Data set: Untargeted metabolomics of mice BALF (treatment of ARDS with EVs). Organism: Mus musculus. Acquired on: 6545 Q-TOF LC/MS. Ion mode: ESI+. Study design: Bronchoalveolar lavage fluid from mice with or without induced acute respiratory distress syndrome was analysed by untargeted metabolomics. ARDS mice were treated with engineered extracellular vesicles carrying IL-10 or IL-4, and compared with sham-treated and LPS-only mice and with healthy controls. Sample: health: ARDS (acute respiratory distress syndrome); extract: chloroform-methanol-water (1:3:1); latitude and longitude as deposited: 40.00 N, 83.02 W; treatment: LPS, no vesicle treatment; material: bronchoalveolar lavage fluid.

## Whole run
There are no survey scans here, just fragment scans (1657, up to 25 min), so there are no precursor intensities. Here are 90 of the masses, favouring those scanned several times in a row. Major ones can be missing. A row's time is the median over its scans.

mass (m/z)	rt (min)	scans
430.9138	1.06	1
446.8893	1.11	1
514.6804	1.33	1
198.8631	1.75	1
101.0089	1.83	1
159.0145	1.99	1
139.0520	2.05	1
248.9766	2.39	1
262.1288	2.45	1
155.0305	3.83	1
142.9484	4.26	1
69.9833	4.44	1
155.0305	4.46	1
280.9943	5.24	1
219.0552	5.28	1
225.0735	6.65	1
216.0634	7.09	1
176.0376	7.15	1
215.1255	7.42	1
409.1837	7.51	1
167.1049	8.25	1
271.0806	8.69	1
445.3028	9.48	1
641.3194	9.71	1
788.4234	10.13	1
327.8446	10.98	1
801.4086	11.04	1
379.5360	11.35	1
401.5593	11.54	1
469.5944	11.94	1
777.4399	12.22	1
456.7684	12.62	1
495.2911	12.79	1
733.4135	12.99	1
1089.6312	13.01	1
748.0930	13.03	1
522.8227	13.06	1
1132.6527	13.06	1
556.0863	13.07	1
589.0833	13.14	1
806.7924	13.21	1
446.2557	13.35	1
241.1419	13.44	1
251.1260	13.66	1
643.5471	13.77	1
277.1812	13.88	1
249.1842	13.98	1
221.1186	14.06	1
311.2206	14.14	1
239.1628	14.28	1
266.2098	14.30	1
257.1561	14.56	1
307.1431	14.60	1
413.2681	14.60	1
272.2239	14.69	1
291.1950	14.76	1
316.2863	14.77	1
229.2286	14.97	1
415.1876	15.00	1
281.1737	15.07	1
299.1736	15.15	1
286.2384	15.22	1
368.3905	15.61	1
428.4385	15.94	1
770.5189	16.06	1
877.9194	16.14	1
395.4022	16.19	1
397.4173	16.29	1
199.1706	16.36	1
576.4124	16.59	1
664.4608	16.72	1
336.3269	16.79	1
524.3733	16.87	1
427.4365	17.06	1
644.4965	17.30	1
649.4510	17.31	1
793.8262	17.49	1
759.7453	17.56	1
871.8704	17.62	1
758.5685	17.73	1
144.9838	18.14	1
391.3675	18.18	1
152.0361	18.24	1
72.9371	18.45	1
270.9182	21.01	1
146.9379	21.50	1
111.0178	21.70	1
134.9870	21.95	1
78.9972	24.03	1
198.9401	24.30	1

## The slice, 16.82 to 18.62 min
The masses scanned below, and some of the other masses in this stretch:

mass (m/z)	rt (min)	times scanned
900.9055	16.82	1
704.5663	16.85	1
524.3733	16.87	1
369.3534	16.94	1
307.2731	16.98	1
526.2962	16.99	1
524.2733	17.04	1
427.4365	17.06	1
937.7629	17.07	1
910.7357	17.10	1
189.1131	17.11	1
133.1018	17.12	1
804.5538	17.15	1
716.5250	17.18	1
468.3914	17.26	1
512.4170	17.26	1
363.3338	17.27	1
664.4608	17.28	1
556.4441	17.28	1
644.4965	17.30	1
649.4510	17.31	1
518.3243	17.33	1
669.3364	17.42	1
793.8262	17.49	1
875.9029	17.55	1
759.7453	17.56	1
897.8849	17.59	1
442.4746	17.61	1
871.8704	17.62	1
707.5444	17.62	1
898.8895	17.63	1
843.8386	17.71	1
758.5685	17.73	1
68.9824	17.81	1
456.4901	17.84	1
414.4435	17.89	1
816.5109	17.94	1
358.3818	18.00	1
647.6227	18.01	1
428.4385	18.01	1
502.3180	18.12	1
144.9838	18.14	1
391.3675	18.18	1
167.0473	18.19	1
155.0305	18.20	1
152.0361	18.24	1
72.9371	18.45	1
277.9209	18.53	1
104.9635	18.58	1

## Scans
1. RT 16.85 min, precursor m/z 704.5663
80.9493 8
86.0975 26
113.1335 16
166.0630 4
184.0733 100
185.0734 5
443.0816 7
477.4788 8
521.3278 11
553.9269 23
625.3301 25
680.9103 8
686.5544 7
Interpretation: No confident formula. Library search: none.

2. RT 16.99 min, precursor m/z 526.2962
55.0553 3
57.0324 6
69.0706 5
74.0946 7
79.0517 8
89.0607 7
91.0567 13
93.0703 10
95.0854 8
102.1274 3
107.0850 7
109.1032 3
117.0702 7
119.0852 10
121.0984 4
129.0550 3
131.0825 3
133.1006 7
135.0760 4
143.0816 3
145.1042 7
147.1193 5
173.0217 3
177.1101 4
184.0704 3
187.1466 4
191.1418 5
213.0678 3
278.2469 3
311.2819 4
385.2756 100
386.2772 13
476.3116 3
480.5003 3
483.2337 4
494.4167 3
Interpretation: Level 3: LPE 22:6 | C27H44NO7P | [M+H]+. Double-bond position and branching are not determined.
Peak assignments:
385.2756 C25H37O3+
191.1418 C13H19O+
133.1006 C10H13+
119.0852 C9H11+
117.0702 C9H9+
107.0850 C8H11+
95.0854 C7H11+
93.0703 C7H9+
69.0706 C5H9+
57.0324 C3H5O+

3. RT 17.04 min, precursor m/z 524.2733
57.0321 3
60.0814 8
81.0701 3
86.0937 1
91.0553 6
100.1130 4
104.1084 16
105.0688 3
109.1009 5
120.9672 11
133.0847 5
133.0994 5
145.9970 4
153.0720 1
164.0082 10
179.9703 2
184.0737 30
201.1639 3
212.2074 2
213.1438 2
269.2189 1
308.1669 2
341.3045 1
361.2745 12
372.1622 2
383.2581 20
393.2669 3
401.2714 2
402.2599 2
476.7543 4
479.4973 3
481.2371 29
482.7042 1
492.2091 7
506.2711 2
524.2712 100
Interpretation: No confident formula. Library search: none.

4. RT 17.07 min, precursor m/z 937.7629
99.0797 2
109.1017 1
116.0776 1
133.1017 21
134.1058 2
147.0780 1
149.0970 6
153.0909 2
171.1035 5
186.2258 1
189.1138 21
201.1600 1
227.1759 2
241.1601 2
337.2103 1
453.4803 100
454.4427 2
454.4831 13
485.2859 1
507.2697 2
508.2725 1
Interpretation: No confident formula. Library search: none.

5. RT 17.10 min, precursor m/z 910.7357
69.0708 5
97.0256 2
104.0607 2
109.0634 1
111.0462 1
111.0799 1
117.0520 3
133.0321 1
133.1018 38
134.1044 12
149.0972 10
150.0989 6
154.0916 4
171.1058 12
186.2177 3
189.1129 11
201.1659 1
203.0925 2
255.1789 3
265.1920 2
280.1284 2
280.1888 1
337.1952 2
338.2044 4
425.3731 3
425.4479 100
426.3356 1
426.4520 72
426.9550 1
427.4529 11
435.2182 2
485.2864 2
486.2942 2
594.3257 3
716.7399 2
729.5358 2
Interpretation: No confident formula. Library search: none.

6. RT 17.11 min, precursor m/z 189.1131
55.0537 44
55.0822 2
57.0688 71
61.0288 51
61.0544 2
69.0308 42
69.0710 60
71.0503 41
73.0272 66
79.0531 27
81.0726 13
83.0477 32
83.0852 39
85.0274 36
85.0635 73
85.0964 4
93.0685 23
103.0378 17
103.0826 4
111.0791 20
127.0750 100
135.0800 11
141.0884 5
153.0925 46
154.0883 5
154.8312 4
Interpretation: The ion is C9H17O4+.
Peak assignments:
135.0800 C9H11O+ loss of 3 H2O
127.0750 C7H11O2+ loss of C2H6O2
103.0378 C4H7O3+ loss of C5H10O
85.0274 C4H5O2+
83.0852 C6H11+
79.0531 C6H7+
73.0272 C3H5O2+
71.0503 C4H7O+
69.0710 C5H9+
61.0288 C2H5O2+
57.0688 C4H9+
55.0537 C4H7+

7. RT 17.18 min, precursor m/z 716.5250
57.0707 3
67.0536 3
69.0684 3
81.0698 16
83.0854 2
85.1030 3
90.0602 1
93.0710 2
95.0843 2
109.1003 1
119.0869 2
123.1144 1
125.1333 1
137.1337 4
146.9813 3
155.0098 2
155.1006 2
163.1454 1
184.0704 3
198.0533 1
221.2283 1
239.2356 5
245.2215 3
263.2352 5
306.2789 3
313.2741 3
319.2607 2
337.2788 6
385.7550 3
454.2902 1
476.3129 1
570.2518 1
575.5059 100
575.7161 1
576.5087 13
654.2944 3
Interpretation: The ion is C39H75NO8P+. Likely class: Glycerophospholipids.
Peak assignments:
575.5059 C37H67O4+
263.2352 C18H31O+
239.2356 C16H31O+
137.1337 C10H17+
81.0698 C6H9+

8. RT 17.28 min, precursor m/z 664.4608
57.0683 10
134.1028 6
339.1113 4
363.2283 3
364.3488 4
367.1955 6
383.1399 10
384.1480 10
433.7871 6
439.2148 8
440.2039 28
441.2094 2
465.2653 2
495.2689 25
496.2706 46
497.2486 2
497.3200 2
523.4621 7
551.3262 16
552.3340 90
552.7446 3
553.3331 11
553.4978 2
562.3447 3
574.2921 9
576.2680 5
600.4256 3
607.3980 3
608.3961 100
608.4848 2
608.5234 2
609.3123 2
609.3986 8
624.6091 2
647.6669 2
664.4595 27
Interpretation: Tentatively Tris(2,4-di-tert-butylphenyl)phosphate, CC(C)(C)c1ccc(OP(=O)(Oc2ccc(C(C)(C)C)cc2C(C)(C)C)Oc2ccc(C(C)(C)C)cc2C(C)(C)C)c(C(C)(C)C)c1 (C42H63O4P, [M+H]+). What was isolated is the M+1 isotope of that ion.

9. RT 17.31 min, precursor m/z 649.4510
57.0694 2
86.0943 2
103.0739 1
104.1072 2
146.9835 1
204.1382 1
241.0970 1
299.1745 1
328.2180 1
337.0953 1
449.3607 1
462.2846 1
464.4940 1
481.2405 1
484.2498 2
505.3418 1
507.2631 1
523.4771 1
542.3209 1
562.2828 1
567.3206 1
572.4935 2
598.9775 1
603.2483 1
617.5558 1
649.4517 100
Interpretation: The ion is C32H66NaO11+. This ion alone may not settle the call.

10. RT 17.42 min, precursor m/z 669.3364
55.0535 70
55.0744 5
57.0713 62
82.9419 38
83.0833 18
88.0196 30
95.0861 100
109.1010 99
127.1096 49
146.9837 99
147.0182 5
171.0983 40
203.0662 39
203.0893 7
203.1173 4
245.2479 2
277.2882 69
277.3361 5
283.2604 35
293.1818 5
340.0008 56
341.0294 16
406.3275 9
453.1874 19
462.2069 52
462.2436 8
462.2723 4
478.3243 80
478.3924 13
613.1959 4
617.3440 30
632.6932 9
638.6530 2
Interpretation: Ion formula probably C30H53O16+.

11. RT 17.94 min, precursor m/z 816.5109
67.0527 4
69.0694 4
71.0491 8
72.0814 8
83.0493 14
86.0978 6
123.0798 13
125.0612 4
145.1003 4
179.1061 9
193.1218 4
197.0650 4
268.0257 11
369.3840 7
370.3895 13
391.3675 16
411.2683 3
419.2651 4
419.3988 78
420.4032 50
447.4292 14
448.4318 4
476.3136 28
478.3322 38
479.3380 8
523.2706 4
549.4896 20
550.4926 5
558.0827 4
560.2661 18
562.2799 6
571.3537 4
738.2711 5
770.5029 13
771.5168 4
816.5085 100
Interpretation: Precursor loses CH2O2 to 770.5029. No confident formula. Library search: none.

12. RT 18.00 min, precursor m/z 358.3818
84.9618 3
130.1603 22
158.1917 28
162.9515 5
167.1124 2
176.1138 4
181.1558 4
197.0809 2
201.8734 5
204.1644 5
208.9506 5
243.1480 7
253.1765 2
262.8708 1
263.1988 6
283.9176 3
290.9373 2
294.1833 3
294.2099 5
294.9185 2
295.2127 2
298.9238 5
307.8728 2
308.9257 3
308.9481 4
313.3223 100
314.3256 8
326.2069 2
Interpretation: Precursor loses C2H7N to 313.3223. No confident formula. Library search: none.

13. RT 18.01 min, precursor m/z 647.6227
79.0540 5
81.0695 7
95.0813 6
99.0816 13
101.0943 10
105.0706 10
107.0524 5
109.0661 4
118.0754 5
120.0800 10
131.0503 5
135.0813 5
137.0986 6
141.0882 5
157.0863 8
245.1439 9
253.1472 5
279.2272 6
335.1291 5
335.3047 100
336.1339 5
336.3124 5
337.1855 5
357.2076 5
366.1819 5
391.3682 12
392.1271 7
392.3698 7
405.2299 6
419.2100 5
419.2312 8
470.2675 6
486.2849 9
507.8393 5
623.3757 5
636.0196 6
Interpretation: No confident formula. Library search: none.

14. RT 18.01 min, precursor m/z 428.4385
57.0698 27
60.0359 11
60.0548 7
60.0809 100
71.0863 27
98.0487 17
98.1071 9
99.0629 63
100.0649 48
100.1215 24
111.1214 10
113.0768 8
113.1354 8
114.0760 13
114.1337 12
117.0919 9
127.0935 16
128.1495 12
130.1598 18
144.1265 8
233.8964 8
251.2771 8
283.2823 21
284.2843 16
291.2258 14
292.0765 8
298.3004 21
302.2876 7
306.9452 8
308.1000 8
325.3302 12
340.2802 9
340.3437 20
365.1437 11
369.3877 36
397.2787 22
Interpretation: No confident formula. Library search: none.

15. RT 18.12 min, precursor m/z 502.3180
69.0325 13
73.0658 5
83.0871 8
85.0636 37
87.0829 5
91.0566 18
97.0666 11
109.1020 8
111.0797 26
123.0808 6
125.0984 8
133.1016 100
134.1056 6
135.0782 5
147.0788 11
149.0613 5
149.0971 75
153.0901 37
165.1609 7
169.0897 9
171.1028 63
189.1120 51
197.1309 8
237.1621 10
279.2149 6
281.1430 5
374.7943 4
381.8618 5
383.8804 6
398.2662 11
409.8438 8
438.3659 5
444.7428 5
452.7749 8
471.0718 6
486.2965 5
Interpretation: Likely CCCc1ccc(C2OC(C(O)CO)C3OC(c4ccc(CCC)cc4)OC(CCC)C3O2)cc1 (C29H40O6, [M+NH4]+). Likely class: Benzene and substituted derivatives.
Possible structures for C29H40O6 [M+NH4]+ (probability):
CCCc1ccc(C2OC(C(O)CO)C3OC(c4ccc(CCC)cc4)OC(CCC)C3O2)cc1 (0.75)
other (0.25)
Peak assignments:
279.2149 C14H31O5+
237.1621 C18H21+
189.1120 C9H17O4+
171.1028 C9H15O3+
153.0901 C9H13O2+
149.0971 C10H13O+
133.1016 C10H13+
123.0808 C8H11O+
111.0797 C7H11O+
109.1020 C8H13+
85.0636 C5H9O+
73.0658 C4H9O+
69.0325 C4H5O+

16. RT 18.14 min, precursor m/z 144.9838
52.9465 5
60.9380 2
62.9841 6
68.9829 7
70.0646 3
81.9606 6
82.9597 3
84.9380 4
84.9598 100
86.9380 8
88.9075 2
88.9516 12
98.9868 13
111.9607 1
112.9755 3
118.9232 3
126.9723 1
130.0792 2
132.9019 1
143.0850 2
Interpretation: Likely inorganic or metal-containing ion.

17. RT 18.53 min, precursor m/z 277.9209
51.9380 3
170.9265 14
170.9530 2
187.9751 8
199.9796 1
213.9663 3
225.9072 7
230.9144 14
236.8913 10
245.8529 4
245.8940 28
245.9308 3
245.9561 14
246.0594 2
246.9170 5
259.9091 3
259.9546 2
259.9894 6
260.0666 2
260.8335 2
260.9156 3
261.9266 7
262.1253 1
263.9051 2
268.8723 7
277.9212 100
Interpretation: Precursor loses H2O to 259.9091, CH4O to 245.8940. No confident formula. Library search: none.

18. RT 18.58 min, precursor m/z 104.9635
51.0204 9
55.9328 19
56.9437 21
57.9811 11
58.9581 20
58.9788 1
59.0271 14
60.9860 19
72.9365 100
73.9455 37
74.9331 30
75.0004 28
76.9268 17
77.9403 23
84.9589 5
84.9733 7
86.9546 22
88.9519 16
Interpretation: Likely inorganic or metal-containing ion. This scan alone may not settle the call.

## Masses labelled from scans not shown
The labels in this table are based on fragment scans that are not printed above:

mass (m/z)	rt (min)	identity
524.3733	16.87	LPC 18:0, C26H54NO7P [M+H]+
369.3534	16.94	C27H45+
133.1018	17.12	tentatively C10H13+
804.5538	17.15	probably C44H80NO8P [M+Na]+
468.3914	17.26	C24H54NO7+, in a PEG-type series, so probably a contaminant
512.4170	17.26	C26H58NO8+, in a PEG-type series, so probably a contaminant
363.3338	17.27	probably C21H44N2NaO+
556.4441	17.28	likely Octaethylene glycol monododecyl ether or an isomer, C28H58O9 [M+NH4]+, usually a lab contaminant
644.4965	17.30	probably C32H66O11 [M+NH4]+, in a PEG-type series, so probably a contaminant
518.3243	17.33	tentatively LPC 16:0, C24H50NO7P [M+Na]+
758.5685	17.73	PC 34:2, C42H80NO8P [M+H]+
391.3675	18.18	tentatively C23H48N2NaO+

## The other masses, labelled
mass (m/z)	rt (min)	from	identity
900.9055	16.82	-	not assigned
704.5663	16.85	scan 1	not assigned
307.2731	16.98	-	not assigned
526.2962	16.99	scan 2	LPE 22:6, C27H44NO7P [M+H]+
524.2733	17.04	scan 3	not assigned
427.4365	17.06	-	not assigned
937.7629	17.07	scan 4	not assigned
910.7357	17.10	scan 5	not assigned
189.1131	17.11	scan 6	C9H17O4+
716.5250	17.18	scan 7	C39H75NO8P+
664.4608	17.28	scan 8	perhaps an isotope peak of C42H64O4P+
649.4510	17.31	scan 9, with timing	probably [M+Na]+ of the molecule that gives 644.4965 (C32H66O11), in a PEG-type series, so probably a contaminant
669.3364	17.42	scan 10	tentatively C30H53O16+
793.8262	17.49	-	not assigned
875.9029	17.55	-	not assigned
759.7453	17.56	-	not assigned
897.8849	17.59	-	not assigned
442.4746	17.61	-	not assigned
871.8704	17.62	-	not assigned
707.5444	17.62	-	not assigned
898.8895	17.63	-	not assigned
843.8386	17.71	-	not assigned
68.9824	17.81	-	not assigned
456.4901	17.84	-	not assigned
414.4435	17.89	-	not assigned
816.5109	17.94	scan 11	not assigned
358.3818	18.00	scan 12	not assigned
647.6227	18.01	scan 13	not assigned
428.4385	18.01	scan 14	not assigned
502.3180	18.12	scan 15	likely CCCc1ccc(C2OC(C(O)CO)C3OC(c4ccc(CCC)cc4)OC(CCC)C3O2)cc1, C29H40O6 [M+NH4]+
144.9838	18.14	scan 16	probably an inorganic or metal-containing ion
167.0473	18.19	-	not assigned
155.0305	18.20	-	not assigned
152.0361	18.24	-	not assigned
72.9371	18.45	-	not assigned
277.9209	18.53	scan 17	not assigned
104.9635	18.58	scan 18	probably an inorganic or metal-containing ion

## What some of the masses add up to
- At 17.30 min, 2 masses probably come from one molecule, C32H66O11, in a PEG-type series, so probably a contaminant: 644.4965 [M+NH4]+ and 649.4510 [M+Na]+.